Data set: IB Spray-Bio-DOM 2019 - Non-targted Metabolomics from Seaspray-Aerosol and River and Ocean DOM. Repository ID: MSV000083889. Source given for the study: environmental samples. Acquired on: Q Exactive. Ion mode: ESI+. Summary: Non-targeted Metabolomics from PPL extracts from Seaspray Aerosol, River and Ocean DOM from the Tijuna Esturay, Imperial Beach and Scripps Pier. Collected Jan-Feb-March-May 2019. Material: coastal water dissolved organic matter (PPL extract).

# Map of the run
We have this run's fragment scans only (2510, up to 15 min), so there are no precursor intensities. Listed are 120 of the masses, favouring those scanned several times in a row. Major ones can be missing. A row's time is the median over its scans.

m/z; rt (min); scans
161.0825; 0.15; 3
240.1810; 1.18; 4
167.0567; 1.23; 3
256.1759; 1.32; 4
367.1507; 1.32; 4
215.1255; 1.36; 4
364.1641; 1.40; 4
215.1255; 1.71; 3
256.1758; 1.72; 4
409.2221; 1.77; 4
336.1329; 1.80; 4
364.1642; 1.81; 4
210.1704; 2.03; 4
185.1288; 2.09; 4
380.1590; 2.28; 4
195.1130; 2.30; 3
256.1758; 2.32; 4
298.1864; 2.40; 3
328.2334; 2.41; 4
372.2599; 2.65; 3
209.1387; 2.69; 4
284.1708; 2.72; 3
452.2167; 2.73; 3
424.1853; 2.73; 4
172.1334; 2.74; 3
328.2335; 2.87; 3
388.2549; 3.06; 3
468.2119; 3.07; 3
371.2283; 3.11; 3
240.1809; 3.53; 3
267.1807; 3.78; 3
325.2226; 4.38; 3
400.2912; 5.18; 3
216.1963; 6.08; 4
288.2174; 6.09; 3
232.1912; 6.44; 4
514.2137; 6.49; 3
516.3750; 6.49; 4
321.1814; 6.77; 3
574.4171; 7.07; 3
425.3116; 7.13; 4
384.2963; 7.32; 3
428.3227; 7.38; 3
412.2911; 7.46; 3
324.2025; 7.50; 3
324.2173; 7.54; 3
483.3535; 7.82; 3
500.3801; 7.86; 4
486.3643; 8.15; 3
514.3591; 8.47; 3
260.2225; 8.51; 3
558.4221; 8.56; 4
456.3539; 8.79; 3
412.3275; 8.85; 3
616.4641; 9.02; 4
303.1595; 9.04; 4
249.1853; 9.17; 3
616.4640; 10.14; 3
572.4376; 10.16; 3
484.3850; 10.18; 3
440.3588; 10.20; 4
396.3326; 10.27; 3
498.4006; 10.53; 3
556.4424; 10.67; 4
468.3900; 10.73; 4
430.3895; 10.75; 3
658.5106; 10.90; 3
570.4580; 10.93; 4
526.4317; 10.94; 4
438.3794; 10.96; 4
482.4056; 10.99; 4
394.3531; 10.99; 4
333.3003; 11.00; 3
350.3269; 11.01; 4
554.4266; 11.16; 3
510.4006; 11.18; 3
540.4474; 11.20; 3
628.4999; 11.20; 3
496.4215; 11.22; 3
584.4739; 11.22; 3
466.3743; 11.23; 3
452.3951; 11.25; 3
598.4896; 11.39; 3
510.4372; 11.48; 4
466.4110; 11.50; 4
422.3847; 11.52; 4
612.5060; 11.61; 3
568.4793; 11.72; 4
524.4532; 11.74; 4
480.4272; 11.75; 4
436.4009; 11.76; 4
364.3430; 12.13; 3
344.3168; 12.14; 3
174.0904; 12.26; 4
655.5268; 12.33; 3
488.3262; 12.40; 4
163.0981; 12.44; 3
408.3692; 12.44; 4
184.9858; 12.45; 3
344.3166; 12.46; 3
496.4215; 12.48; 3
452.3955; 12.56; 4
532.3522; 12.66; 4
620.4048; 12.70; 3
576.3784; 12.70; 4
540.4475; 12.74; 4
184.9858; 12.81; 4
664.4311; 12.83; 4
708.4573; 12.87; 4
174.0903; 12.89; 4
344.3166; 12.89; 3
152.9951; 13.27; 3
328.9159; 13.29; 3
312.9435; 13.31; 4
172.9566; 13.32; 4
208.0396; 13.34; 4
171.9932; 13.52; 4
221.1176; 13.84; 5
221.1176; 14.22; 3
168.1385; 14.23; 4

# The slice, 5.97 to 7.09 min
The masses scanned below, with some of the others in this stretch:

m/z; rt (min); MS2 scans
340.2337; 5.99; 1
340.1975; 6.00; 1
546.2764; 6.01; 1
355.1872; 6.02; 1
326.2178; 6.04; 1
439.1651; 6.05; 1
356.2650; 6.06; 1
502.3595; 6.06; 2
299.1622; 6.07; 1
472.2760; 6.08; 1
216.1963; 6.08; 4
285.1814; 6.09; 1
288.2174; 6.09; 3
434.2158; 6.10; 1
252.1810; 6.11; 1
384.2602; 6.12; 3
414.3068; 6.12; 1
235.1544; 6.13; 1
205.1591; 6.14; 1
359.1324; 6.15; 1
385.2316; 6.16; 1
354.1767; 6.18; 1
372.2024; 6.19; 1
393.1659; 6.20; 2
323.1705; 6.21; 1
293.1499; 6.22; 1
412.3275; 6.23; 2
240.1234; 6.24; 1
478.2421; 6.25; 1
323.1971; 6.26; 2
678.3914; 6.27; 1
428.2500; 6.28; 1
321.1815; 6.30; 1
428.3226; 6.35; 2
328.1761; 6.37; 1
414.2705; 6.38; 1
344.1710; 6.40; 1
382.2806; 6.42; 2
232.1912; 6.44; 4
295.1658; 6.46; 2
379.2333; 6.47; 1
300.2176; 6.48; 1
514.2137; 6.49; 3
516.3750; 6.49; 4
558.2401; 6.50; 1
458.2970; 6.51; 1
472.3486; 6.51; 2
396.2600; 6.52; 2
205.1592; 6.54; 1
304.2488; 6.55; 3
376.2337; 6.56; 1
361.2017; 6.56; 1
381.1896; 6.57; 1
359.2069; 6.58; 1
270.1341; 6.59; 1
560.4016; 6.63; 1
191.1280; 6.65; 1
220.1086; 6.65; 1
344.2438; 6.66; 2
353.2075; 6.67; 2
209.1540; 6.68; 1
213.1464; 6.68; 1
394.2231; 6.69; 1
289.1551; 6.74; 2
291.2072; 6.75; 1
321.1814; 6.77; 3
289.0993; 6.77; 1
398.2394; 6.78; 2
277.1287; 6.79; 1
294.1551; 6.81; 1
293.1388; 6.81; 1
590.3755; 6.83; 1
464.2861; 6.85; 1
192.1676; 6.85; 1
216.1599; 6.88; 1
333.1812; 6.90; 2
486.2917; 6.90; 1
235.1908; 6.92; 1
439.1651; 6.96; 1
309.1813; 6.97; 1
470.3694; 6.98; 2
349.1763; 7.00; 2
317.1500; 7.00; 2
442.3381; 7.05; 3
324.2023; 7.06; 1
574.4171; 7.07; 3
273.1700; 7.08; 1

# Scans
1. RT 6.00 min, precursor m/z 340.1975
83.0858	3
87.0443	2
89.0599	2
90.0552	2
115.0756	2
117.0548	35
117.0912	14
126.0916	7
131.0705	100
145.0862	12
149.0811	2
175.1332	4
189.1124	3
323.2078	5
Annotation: Likely formula C14H26O8 ([M+NH4]+, ion C14H30NO8+). A better scan would help confirm this. Estimated probability 0.77.
Assigned peaks:
- 117.0548 C5H9O3+
- 117.0912 C6H13O2+
- 131.0705 C6H11O3+
- 145.0862 C7H13O3+

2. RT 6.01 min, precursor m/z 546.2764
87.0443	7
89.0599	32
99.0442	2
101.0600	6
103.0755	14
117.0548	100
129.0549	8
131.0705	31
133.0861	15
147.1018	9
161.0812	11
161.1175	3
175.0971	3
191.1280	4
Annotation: Best ion formula, uncertain: C22H44NO14+. Estimated probability 0.51.
Assigned peaks:
- 87.0443 C4H7O2+
- 89.0599 C4H9O2+
- 101.0600 C5H9O2+
- 103.0755 C5H11O2+
- 117.0548 C5H9O3+
- 129.0549 C6H9O3+
- 131.0705 C6H11O3+
- 147.1018 C7H15O3+
- 161.0812 C7H13O4+

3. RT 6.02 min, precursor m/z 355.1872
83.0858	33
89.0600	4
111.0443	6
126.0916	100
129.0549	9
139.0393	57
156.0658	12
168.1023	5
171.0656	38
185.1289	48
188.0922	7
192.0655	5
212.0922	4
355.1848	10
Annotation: Likely formula C17H26N2O6 ([M+H]+, ion C17H27N2O6+). Estimated probability 0.84.
Assigned peaks:
- 83.0858 C6H11+
- 89.0600 C4H9O2+
- 111.0443 C6H7O2+
- 126.0916 C7H12NO+
- 129.0549 C6H9O3+
- 139.0393 C7H7O3+
- 156.0658 C7H10NO3+
- 168.1023 C9H14NO2+
- 171.0656 C8H11O4+
- 185.1289 C9H17N2O2+
- 188.0922 C8H14NO4+
- 192.0655 C10H10NO3+
- 212.0922 C10H14NO4+
- 355.1848 C17H27N2O6+ precursor

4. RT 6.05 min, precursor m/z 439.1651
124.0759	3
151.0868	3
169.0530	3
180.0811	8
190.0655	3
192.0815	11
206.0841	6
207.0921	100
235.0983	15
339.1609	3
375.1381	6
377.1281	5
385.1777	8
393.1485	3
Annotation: [M+H]+ of C22H23ClN6O2; a weak lead is CC(O)CCc1nc(Cl)c(CO)n1Cc1ccc(-c2ccccc2-c2nn[nH]n2)cc1 or something close to it. Estimated probability 0.52.
Assigned peaks:
- 180.0811 C13H10N+
- 192.0815 C14H10N+
- 207.0921 C14H11N2+
- 235.0983 C14H11N4+
- 377.1281 C20H18ClN6+ (loss of C2H6O2)
- 385.1777 C22H21N6O+
Structure candidates for C22H23ClN6O2 [M+H]+, most likely first:
- CC(O)CCc1nc(Cl)c(CO)n1Cc1ccc(-c2ccccc2-c2nn[nH]n2)cc1: 0.32
- CCCC(O)c1nc(Cl)c(CO)n1Cc1ccc(-c2ccccc2-c2nn[nH]n2)cc1: 0.06
- not listed: 0.62

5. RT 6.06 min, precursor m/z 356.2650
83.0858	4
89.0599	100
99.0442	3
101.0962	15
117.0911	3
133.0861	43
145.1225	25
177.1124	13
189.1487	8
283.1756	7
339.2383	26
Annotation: Likely CCCCOCCOCCOCCOCCOCCOCCO (C16H34O7, [M+NH4]+). Estimated probability 0.70.
Assigned peaks:
- 83.0858 C6H11+
- 89.0599 C4H9O2+ (*CCOCCO)
- 101.0962 C6H13O+ (*CCOCCCC)
- 145.1225 C8H17O2+ (*CCOCCOCCCC)
- 177.1124 C8H17O4+ (*CCOCCOCCOCCO)
- 189.1487 C10H21O3+ (*CCOCCOCCOCCCC)
- 283.1756 C12H27O7+ (*OCCOCCOCCOCCOCCOCCO)
- 339.2383 C16H35O7+ (loss of NH3)
Structure candidates for C16H34O7 [M+NH4]+, most likely first:
- CCCCOCCOCCOCCOCCOCCOCCO: 0.70
- CC(C)COCCOCCOCCOCCOCCOCCO: 0.03
- not listed: 0.27

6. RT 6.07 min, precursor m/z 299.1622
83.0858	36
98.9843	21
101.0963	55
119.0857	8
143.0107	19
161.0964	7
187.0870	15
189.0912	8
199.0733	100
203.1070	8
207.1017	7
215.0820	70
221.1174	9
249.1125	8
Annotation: Tentatively Bis(2-butoxyethyl) hydrogen phosphate, CCCCOCCOP(=O)(O)OCCOCCCC (C12H27O6P, [M+H]+). Estimated probability 0.59. Likely class: Organic phosphoric acids and derivatives.
Assigned peaks:
- 83.0858 C6H11+
- 98.9843 H4O4P+
- 101.0963 C6H13O+
- 119.0857 C9H11+
- 143.0107 C2H8O5P+
- 161.0964 C11H13O+
- 199.0733 C6H16O5P+
Structure candidates for C12H27O6P [M+H]+, most likely first:
- Bis(2-butoxyethyl) hydrogen phosphate, CCCCOCCOP(=O)(O)OCCOCCCC: 0.59
- not listed: 0.41

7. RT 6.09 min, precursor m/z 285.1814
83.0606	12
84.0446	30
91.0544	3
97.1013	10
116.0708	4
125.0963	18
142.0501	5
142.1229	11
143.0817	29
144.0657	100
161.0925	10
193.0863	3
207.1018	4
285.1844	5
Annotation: Likely formula C14H24N2O4 ([M+H]+, ion C14H25N2O4+). Estimated probability 0.80. Likely class: Carboxylic acids and derivatives.
Assigned peaks:
- 83.0606 C4H7N2+
- 84.0446 C4H6NO+
- 97.1013 C7H13+
- 116.0708 C5H10NO2+
- 125.0963 C8H13O+
- 142.0501 C6H8NO3+
- 142.1229 C8H16NO+
- 143.0817 C6H11N2O2+
- 144.0657 C6H10NO3+
- 161.0925 C6H13N2O3+
- 285.1844 C14H25N2O4+ precursor
Structure candidates, most likely first:
- CCCCCC=CC(=O)NC(CCC(N)=O)C(=O)OC as [M+H]+ (in silico): 0.15
- CCCCCC(O)CC(=O)NC(CCC(N)=O)C(=O)OC as [M+H-H2O]+ (in silico): 0.05
- not listed: 0.80

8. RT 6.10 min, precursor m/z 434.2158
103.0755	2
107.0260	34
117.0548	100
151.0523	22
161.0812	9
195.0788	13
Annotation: Tentatively COC(=O)COCCOCCOCCOCCOCCOCCOCCCl (C17H33ClO9, [M+NH4]+). Estimated probability 0.65.
Assigned peaks:
- 107.0260 C4H8ClO+
- 117.0548 C5H9O3+
- 151.0523 C6H12ClO2+
- 161.0812 C7H13O4+
- 195.0788 C8H16ClO3+
Structure candidates for C17H33ClO9 [M+NH4]+, most likely first:
- COC(=O)COCCOCCOCCOCCOCCOCCOCCCl: 0.65
- O=C(O)CCOCCOCCOCCOCCOCCOCCOCCCl: 0.04
- not listed: 0.31

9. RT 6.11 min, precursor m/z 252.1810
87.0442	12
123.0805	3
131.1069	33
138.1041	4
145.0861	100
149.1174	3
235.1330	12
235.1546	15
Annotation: Best ion formula, uncertain: C11H26NO5+. Another ion of the same compound would help confirm this. Some main peaks are unassigned, so the spectrum may be mixed.

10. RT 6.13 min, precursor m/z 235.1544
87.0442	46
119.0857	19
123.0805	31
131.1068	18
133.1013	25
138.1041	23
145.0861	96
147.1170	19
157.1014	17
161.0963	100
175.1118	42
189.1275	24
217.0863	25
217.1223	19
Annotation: Likely formula C11H22O5 ([M+H]+, ion C11H23O5+).

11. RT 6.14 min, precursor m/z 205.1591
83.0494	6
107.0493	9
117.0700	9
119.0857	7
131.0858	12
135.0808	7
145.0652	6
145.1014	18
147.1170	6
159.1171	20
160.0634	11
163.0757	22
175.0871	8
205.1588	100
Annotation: The ion is C14H21O+. Estimated probability 1.00.
Assigned peaks:
- 83.0494 C5H7O+
- 107.0493 C7H7O+ (loss of C7H14)
- 117.0700 C9H9+ (loss of C5H12O)
- 119.0857 C9H11+ (loss of C5H10O)
- 131.0858 C10H11+ (loss of C4H10O)
- 135.0808 C9H11O+ (loss of C5H10)
- 145.1014 C11H13+ (loss of C3H8O)
- 147.1170 C11H15+ (loss of C3H6O)
- 159.1171 C12H15+ (loss of C2H6O)
- 205.1588 C14H21O+ precursor

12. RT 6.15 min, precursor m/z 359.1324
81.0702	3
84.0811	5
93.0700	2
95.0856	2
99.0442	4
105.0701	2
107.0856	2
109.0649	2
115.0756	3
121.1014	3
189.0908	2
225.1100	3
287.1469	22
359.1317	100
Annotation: Fragments with one fitting formula: 121.1014 C9H13+, 115.0756 C6H11O2+, 109.0649 C7H9O+, 107.0856 C8H11+, 105.0701 C8H9+, 99.0442 C5H7O2+, 95.0856 C7H11+, 93.0700 C7H9+, 84.0811 C5H10N+, 81.0702 C6H9+. Commonly read as 84.0811 (lysine or pipecolate immonium), though other structures fit. No formula scored well. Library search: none.

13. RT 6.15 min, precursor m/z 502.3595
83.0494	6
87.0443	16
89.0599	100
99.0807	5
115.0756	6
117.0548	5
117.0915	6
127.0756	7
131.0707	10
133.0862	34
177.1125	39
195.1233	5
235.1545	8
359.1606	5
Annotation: Likely formula C23H48O10 ([M+NH4]+, ion C23H52NO10+). Estimated probability 0.89.
Assigned peaks:
- 83.0494 C5H7O+
- 87.0443 C4H7O2+
- 89.0599 C4H9O2+
- 99.0807 C6H11O+
- 115.0756 C6H11O2+
- 117.0548 C5H9O3+
- 117.0915 C6H13O2+
- 127.0756 C7H11O2+
- 131.0707 C6H11O3+
- 177.1125 C8H17O4+
- 195.1233 C8H19O5+
- 235.1545 C11H23O5+
Structure candidates for C23H48O10 [M+NH4]+, most likely first:
- CC(CO)OCC(C)OCC(C)OCC(C)OCC(C)OCCOCCOCCOCCO (in silico): 0.09
- CC(O)COC(C)COC(C)COC(C)COC(C)COCCOCCOCCOCCO (in silico): 0.08
- not listed: 0.83

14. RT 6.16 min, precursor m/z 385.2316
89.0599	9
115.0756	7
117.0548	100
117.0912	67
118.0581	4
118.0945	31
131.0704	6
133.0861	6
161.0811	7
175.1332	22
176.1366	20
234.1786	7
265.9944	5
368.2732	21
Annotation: Fragments with one fitting formula: 161.0811 C7H13O4+, 131.0704 C6H11O3+, 117.0912 C6H13O2+, 117.0548 C5H9O3+, 115.0756 C6H11O2+, 89.0599 C4H9O2+. No formula scored well. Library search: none.

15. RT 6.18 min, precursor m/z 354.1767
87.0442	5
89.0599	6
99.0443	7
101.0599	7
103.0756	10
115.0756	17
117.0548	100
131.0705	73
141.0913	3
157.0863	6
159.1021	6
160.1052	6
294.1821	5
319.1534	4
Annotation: Best ion formula, uncertain: C14H28NO9+. Another ion of the same compound would help confirm this. Estimated probability 0.61.
Assigned peaks:
- 87.0442 C4H7O2+
- 89.0599 C4H9O2+
- 99.0443 C5H7O2+
- 101.0599 C5H9O2+
- 103.0756 C5H11O2+
- 115.0756 C6H11O2+
- 117.0548 C5H9O3+
- 131.0705 C6H11O3+
- 157.0863 C8H13O3+
- 159.1021 C8H15O3+

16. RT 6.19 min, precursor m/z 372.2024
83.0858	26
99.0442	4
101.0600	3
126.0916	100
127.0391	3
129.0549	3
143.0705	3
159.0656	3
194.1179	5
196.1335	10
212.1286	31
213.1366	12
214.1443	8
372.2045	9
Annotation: Best ion formula, uncertain: C18H30NO7+. Estimated probability 0.64.
Assigned peaks:
- 83.0858 C6H11+
- 99.0442 C5H7O2+
- 126.0916 C7H12NO+
- 194.1179 C11H16NO2+
- 196.1335 C11H18NO2+
- 212.1286 C11H18NO3+
- 214.1443 C11H20NO3+
- 372.2045 C18H30NO7+ precursor

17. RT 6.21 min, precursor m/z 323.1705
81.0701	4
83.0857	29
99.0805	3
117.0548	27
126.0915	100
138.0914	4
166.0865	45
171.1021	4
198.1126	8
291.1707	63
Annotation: Best ion formula, uncertain: C14H27O8+. Another ion of the same compound would help confirm this. Some main peaks are unassigned, so the spectrum may be mixed.

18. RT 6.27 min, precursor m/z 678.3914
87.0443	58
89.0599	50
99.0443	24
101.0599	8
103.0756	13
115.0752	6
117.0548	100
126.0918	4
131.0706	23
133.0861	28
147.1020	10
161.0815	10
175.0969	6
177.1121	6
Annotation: Likely formula C29H56O16 ([M+NH4]+, ion C29H60NO16+). Estimated probability 0.95.
Assigned peaks:
- 87.0443 C4H7O2+
- 89.0599 C4H9O2+
- 99.0443 C5H7O2+
- 101.0599 C5H9O2+
- 103.0756 C5H11O2+
- 115.0752 C6H11O2+
- 117.0548 C5H9O3+
- 131.0706 C6H11O3+
- 147.1020 C7H15O3+
- 161.0815 C7H13O4+
- 175.0969 C8H15O4+
- 177.1121 C8H17O4+
Structure candidates for C29H56O16 [M+NH4]+, most likely first:
- COC(=O)CCOCCOCCOCCOCCOCCOCCOCCOCCOCCOCCOCCOCC(=O)OC: 0.37
- COC(=O)CCOCCOCCOCCOCCOCCOCCOCCOCCOCCOCCOCCOCCC(=O)O: 0.25
- CC(=O)OCCOCCOCCOCCOCCOCCOCCOCCOCCOCCOCCOCCOCCC(=O)O: 0.07
- COC(=O)COCCOCCOCCOCCOCCOCCOCCOCCOCCOCCOCCOCCOC(C)=O: 0.04
- not listed: 0.27

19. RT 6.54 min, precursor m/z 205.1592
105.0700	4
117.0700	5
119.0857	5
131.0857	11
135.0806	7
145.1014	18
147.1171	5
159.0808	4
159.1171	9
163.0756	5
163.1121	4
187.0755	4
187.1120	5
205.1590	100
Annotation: The ion is C14H21O+. Estimated probability 1.00.
Assigned peaks:
- 105.0700 C8H9+
- 117.0700 C9H9+ (loss of C5H12O)
- 119.0857 C9H11+ (loss of C5H10O)
- 131.0857 C10H11+ (loss of C4H10O)
- 135.0806 C9H11O+ (loss of C5H10)
- 145.1014 C11H13+ (loss of C3H8O)
- 147.1171 C11H15+ (loss of C3H6O)
- 159.1171 C12H15+ (loss of C2H6O)
- 163.1121 C11H15O+ (loss of C3H6)
- 205.1590 C14H21O+ precursor

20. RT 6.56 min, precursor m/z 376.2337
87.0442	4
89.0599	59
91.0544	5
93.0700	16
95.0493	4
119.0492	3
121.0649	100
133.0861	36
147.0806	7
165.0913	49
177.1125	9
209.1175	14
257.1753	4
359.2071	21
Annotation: Likely OCCOCCOCCOCCOCCOCCOc1ccccc1 (C18H30O7, [M+NH4]+). Estimated probability 0.78. Likely class: Phenol ethers.
Assigned peaks:
- 89.0599 C4H9O2+ (*CCOCCO)
- 91.0544 C7H7+
- 93.0700 C7H9+
- 95.0493 C6H7O+ (*Oc1ccccc1)
- 121.0649 C8H9O+ (*CCOc1ccccc1)
- 147.0806 C10H11O+
- 165.0913 C10H13O2+ (*CCOCCOc1ccccc1)
- 177.1125 C8H17O4+ (*CCOCCOCCOCCO)
- 359.2071 C18H31O7+ (loss of NH3)
Structure candidates for C18H30O7 [M+NH4]+, most likely first:
- OCCOCCOCCOCCOCCOCCOc1ccccc1: 0.78
- not listed: 0.22

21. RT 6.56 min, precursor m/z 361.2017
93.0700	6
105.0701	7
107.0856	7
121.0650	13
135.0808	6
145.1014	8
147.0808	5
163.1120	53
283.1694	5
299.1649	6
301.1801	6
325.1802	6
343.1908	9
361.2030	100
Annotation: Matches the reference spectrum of Cortisone. Formula C21H28O5, ion [M+H]+, structure CC12CCC(=O)C=C1CCC1C2C(=O)CC2(C)C1CCC2(O)C(=O)CO.
Assigned peaks:
- 93.0700 C7H9+
- 105.0701 C8H9+
- 107.0856 C8H11+
- 121.0650 C8H9O+
- 135.0808 C9H11O+
- 145.1014 C11H13+
- 147.0808 C10H11O+
- 163.1120 C11H15O+
- 283.1694 C19H23O2+ (loss of C2H6O3)
- 299.1649 C19H23O3+ (loss of C2H6O2)
- 301.1801 C19H25O3+ (*C1(O)CCC2C3CCC4=CC(=O)CCC4(C)C3C(=O)CC21C)
- 325.1802 C21H25O3+ (loss of 2 H2O)
- 343.1908 C21H27O4+ (loss of H2O)
- 361.2030 C21H29O5+ precursor

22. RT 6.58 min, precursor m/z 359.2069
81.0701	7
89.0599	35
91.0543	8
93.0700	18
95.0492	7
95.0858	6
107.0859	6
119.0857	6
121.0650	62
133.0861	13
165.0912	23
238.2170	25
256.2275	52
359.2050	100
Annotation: Elutes with scan 20, and together they fit one molecule, C18H30O7, as [M+NH4]+ there and [M+H]+ here. That would make the ion C18H31O7+.
Assigned peaks:
- 81.0701 C6H9+
- 89.0599 C4H9O2+
- 91.0543 C7H7+
- 93.0700 C7H9+
- 95.0492 C6H7O+
- 95.0858 C7H11+
- 107.0859 C8H11+
- 119.0857 C9H11+
- 121.0650 C8H9O+
- 165.0912 C10H13O2+
- 359.2050 C18H31O7+ precursor
Structure candidates for C18H30O7 [M+H]+, most likely first:
- OCCOCCOCCOCCOCCOCCOc1ccccc1: 0.44
- O=C1CCC2C1CC1OCCOCCOCCOCCOCCOC12: 0.03
- not listed: 0.53

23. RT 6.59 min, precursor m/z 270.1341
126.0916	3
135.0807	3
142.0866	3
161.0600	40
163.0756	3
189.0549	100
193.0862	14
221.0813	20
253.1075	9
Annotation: Likely formula C13H16O5 ([M+NH4]+, ion C13H20NO5+). Estimated probability 0.99.
Assigned peaks:
- 161.0600 C10H9O2+
- 189.0549 C11H9O3+
- 193.0862 C11H13O3+ (loss of C2H7NO2)
- 221.0813 C12H13O4+
- 253.1075 C13H17O5+ (loss of NH3)
Structure candidates for C13H16O5 [M+NH4]+, most likely first:
- dimethyl 2-[(3-methoxyphenyl)methyl]propanedioate, COC(=O)C(Cc1cccc(OC)c1)C(=O)OC: 0.48
- not listed: 0.52

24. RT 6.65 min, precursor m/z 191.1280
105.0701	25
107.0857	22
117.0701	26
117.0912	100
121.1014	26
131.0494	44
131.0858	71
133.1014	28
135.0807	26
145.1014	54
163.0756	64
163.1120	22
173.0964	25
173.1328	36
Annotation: Best ion formula, uncertain: C9H19O4+. Possibly formed in the source.

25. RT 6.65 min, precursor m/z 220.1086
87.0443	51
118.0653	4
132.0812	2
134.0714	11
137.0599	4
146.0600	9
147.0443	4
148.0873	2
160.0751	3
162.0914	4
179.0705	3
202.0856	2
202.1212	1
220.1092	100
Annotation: Likely formula C11H13N3O2 ([M+H]+, ion C11H14N3O2+). Estimated probability 0.95.
Assigned peaks:
- 87.0443 C4H7O2+
- 118.0653 C8H8N+
- 132.0812 C9H10N+ (loss of C2H4N2O2)
- 134.0714 C7H8N3+ (loss of C4H6O2)
- 137.0599 C8H9O2+ (loss of C3H5N3)
- 146.0600 C9H8NO+ (loss of C2H6N2O)
- 147.0443 C9H7O2+ (loss of C2H7N3)
- 160.0751 C10H10NO+ (loss of CH4N2O)
- 162.0914 C10H12NO+ (loss of CH2N2O)
- 220.1092 C11H14N3O2+ precursor

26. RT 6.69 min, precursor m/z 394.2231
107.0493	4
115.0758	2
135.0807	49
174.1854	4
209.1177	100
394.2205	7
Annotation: The ion is C21H32NO6+. Estimated probability 1.00.
Assigned peaks:
- 135.0807 C9H11O+
- 209.1177 C12H17O3+
- 394.2205 C21H32NO6+ precursor

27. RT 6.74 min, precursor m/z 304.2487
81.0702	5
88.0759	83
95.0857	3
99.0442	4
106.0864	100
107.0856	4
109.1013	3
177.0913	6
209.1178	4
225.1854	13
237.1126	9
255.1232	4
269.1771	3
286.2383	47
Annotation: Likely formula C16H33NO4 ([M+H]+, ion C16H34NO4+). Estimated probability 0.99.
Assigned peaks:
- 81.0702 C6H9+
- 88.0759 C4H10NO+
- 106.0864 C4H12NO2+
- 225.1854 C14H25O2+
- 286.2383 C16H32NO3+ (loss of H2O)
Structure candidates for C16H33NO4 [M+H]+, most likely first:
- O=C(CCCCCCCCCCCO)N(CCO)CCO (in silico): 0.09
- O=C(CCCCCCCCCCCO)OCCNCCO (in silico): 0.03
- not listed: 0.88

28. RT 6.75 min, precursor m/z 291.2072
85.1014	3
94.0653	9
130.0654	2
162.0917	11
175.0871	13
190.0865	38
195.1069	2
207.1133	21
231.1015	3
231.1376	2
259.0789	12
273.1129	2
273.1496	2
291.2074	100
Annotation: Likely formula C17H26N2O2 ([M+H]+, ion C17H27N2O2+). Estimated probability 0.85.
Assigned peaks:
- 85.1014 C6H13+
- 94.0653 C6H8N+
- 130.0654 C9H8N+
- 162.0917 C10H12NO+
- 175.0871 C10H11N2O+
- 190.0865 C11H12NO2+
- 207.1133 C11H15N2O2+ (loss of C6H12)
- 231.1376 C15H19O2+ (loss of C2H8N2)
- 291.2074 C17H27N2O2+ precursor

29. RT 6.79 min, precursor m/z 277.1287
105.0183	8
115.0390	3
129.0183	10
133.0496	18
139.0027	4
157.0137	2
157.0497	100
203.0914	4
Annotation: C12H20O7, seen as [M+H]+. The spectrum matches Triethyl citrate, CCOC(=O)CC(O)(CC(=O)OCC)C(=O)OCC (MSI level 2). Isomers are not excluded.
Assigned peaks:
- 105.0183 C3H5O4+
- 115.0390 C5H7O3+
- 129.0183 C5H5O4+
- 133.0496 C5H9O4+
- 157.0497 C7H9O4+
- 203.0914 C9H15O5+ (loss of C3H6O2)

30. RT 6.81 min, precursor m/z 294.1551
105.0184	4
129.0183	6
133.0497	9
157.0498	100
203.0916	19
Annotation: Comes out with scan 29, and the two masses fit one molecule, C12H20O7, as [M+H]+ there and [M+NH4]+ here. Triethyl citrate, C12H20O7, [M+NH4]+, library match (level 2). SMILES CCOC(=O)CC(O)(CC(=O)OCC)C(=O)OCC.
Assigned peaks:
- 105.0184 C3H5O4+
- 129.0183 C5H5O4+
- 133.0497 C5H9O4+
- 157.0498 C7H9O4+
- 203.0916 C9H15O5+ (loss of C3H9NO2)

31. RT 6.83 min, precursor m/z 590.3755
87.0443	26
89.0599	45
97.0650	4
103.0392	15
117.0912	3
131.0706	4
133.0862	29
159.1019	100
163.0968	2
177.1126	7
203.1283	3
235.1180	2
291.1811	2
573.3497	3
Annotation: Likely formula C26H52O13 ([M+NH4]+, ion C26H56NO13+). Estimated probability 0.99. Likely class: Carboxylic acids and derivatives.
Assigned peaks:
- 87.0443 C4H7O2+
- 89.0599 C4H9O2+
- 97.0650 C6H9O+
- 103.0392 C4H7O3+
- 159.1019 C8H15O3+
- 177.1126 C8H17O4+
Structure candidates for C26H52O13 [M+NH4]+, most likely first:
- CCCCOC(=O)COCCOCCOCCOCCOCCOCCOCCOCCOCCOCCO (in silico): 0.14
- not listed: 0.86

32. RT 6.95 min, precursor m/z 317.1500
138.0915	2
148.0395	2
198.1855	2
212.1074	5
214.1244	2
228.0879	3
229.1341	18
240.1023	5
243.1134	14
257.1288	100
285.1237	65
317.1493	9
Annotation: The ion is C17H21N2O4+. Estimated probability 0.99.
Assigned peaks:
- 212.1074 C14H14NO+
- 229.1341 C14H17N2O+ (loss of C3H4O3)
- 240.1023 C15H14NO2+ (loss of C2H7NO2)
- 243.1134 C14H15N2O2+ (loss of C3H6O2)
- 257.1288 C15H17N2O2+ (loss of C2H4O2)
- 285.1237 C16H17N2O3+ (loss of CH4O)
- 317.1493 C17H21N2O4+ precursor

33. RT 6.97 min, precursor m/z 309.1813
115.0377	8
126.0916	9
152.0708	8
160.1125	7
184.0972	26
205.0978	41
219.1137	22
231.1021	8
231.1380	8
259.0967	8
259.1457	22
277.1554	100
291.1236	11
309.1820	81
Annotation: Best ion formula, uncertain: C16H25N2O4+. Estimated probability 0.67.
Assigned peaks:
- 126.0916 C7H12NO+
- 152.0708 C8H10NO2+
- 160.1125 C11H14N+
- 184.0972 C9H14NO3+
- 205.0978 C11H13N2O2+
- 219.1137 C12H15N2O2+ (loss of C4H10O2)
- 231.1021 C14H15O3+
- 231.1380 C15H19O2+ (loss of CH6N2O2)
- 277.1554 C15H21N2O3+ (loss of CH4O)
- 309.1820 C16H25N2O4+ precursor

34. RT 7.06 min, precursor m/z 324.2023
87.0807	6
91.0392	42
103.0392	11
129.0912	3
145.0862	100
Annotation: Likely formula C14H26O7 ([M+NH4]+, ion C14H30NO7+). Estimated probability 0.96.
Assigned peaks:
- 87.0807 C5H11O+
- 91.0392 C3H7O3+
- 103.0392 C4H7O3+
- 145.0862 C7H13O3+

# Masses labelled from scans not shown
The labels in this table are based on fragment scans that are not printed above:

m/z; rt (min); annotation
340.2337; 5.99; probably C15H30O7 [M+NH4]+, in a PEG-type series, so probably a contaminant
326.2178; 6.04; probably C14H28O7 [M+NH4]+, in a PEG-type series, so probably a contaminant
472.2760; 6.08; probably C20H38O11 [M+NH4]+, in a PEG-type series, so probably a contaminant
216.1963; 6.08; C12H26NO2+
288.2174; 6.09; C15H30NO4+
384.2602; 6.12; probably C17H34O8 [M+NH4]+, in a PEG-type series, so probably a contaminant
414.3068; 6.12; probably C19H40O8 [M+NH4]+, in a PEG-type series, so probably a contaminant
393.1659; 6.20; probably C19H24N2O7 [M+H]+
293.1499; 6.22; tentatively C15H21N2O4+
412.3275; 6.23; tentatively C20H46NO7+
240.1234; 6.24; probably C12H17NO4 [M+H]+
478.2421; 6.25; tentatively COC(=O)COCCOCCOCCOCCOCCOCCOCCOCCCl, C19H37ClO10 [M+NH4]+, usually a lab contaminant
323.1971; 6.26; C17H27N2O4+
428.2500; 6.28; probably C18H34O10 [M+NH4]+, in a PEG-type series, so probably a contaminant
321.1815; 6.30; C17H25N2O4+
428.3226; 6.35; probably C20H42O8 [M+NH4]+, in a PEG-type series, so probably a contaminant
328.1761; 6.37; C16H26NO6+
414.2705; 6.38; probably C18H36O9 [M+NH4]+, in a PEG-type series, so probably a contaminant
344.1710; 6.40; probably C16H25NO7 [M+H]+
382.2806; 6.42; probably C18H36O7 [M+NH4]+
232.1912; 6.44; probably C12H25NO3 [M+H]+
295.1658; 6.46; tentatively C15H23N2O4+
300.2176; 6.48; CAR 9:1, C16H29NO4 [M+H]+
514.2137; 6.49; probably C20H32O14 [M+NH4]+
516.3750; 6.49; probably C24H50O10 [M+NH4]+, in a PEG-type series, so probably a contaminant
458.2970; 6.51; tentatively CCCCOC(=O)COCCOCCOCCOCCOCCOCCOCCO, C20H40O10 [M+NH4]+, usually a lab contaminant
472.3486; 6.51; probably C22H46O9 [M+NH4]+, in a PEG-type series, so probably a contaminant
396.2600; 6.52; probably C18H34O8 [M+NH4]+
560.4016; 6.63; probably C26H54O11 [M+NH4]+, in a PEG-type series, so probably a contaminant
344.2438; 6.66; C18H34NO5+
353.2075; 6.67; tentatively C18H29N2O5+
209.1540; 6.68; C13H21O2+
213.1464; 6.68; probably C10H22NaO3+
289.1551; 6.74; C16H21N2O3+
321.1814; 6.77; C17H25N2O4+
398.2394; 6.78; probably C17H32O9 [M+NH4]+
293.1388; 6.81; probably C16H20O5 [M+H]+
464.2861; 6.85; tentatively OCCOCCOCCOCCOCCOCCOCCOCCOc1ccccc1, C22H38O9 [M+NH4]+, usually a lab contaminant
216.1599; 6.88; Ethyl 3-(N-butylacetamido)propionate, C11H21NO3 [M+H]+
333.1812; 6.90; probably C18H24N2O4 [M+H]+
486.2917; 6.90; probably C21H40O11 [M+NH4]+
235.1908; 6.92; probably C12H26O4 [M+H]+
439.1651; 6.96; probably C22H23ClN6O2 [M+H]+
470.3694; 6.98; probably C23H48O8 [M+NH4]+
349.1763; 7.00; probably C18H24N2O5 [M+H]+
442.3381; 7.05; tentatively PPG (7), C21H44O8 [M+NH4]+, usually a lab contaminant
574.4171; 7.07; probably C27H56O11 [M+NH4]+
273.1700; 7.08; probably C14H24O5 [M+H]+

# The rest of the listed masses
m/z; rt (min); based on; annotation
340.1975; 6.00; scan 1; probably C14H26O8 [M+NH4]+, in a PEG-type series, so probably a contaminant
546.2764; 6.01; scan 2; tentatively C22H44NO14+
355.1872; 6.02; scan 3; probably C17H26N2O6 [M+H]+
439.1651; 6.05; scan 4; tentatively CC(O)CCc1nc(Cl)c(CO)n1Cc1ccc(-c2ccccc2-c2nn[nH]n2)cc1 or an isomer, C22H23ClN6O2 [M+H]+
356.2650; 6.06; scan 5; likely CCCCOCCOCCOCCOCCOCCOCCO, C16H34O7 [M+NH4]+, usually a lab contaminant
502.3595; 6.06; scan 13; probably C23H48O10 [M+NH4]+, in a PEG-type series, so probably a contaminant
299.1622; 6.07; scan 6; tentatively Bis(2-butoxyethyl) hydrogen phosphate, C12H27O6P [M+H]+, usually a lab contaminant
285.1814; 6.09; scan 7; probably C14H24N2O4 [M+H]+
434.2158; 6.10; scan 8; tentatively COC(=O)COCCOCCOCCOCCOCCOCCOCCCl, C17H33ClO9 [M+NH4]+, usually a lab contaminant
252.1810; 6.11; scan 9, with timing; probably [M+NH4]+ of the molecule that gives 235.1544 (C11H22O5)
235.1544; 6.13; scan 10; probably C11H22O5 [M+H]+
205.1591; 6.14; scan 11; C14H21O+
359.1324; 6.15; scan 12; no label
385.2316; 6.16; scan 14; no label
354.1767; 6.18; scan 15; tentatively C14H28NO9+
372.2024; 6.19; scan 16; tentatively C18H30NO7+
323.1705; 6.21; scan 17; tentatively C14H27O8+ (the spectrum may be mixed)
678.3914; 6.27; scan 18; probably C29H56O16 [M+NH4]+, in a PEG-type series, so probably a contaminant
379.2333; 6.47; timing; probably [M+H]+ of the molecule that gives 396.2600 (C18H34O8)
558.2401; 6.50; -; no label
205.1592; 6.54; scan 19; C14H21O+
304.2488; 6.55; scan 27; probably C16H33NO4 [M+H]+
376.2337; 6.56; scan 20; likely OCCOCCOCCOCCOCCOCCOc1ccccc1, C18H30O7 [M+NH4]+, usually a lab contaminant
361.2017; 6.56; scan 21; putatively Cortisone, C21H28O5 [M+H]+
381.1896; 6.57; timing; probably [M+Na]+ of the molecule that gives 376.2337 (likely OCCOCCOCCOCCOCCOCCOc1ccccc1), usually a lab contaminant
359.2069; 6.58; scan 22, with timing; probably [M+H]+ of the molecule that gives 376.2337 (likely OCCOCCOCCOCCOCCOCCOc1ccccc1), usually a lab contaminant
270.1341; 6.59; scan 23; probably C13H16O5 [M+NH4]+
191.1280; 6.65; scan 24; tentatively C9H19O4+
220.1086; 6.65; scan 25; probably C11H13N3O2 [M+H]+
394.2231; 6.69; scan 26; C21H32NO6+
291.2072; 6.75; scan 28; probably C17H26N2O2 [M+H]+
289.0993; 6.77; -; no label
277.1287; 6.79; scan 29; putatively Triethyl citrate, C12H20O7 [M+H]+, usually a lab contaminant
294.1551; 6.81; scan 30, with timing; probably [M+NH4]+ of the molecule that gives 277.1287 (putatively Triethyl citrate), usually a lab contaminant
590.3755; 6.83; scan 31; probably C26H52O13 [M+NH4]+, in a PEG-type series, so probably a contaminant
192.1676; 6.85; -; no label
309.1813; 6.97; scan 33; tentatively C16H25N2O4+
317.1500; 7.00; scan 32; C17H21N2O4+
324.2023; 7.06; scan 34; probably C14H26O7 [M+NH4]+

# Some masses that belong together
- At 6.13 min, 2 masses probably come from one molecule, C11H22O5: 235.1544 [M+H]+ and 252.1810 [M+NH4]+.
- At 6.52 min, 2 masses probably come from one molecule, C18H34O8: 396.2600 [M+NH4]+ and 379.2333 [M+H]+.
- At 6.56 min, 3 masses probably come from one molecule, likely OCCOCCOCCOCCOCCOCCOc1ccccc1 (C18H30O7), usually a lab contaminant: 376.2337 [M+NH4]+, 359.2069 [M+H]+ and 381.1896 [M+Na]+.
- At 6.79 min, 2 masses probably come from one molecule, putatively Triethyl citrate (C12H20O7), usually a lab contaminant: 277.1287 [M+H]+ and 294.1551 [M+NH4]+.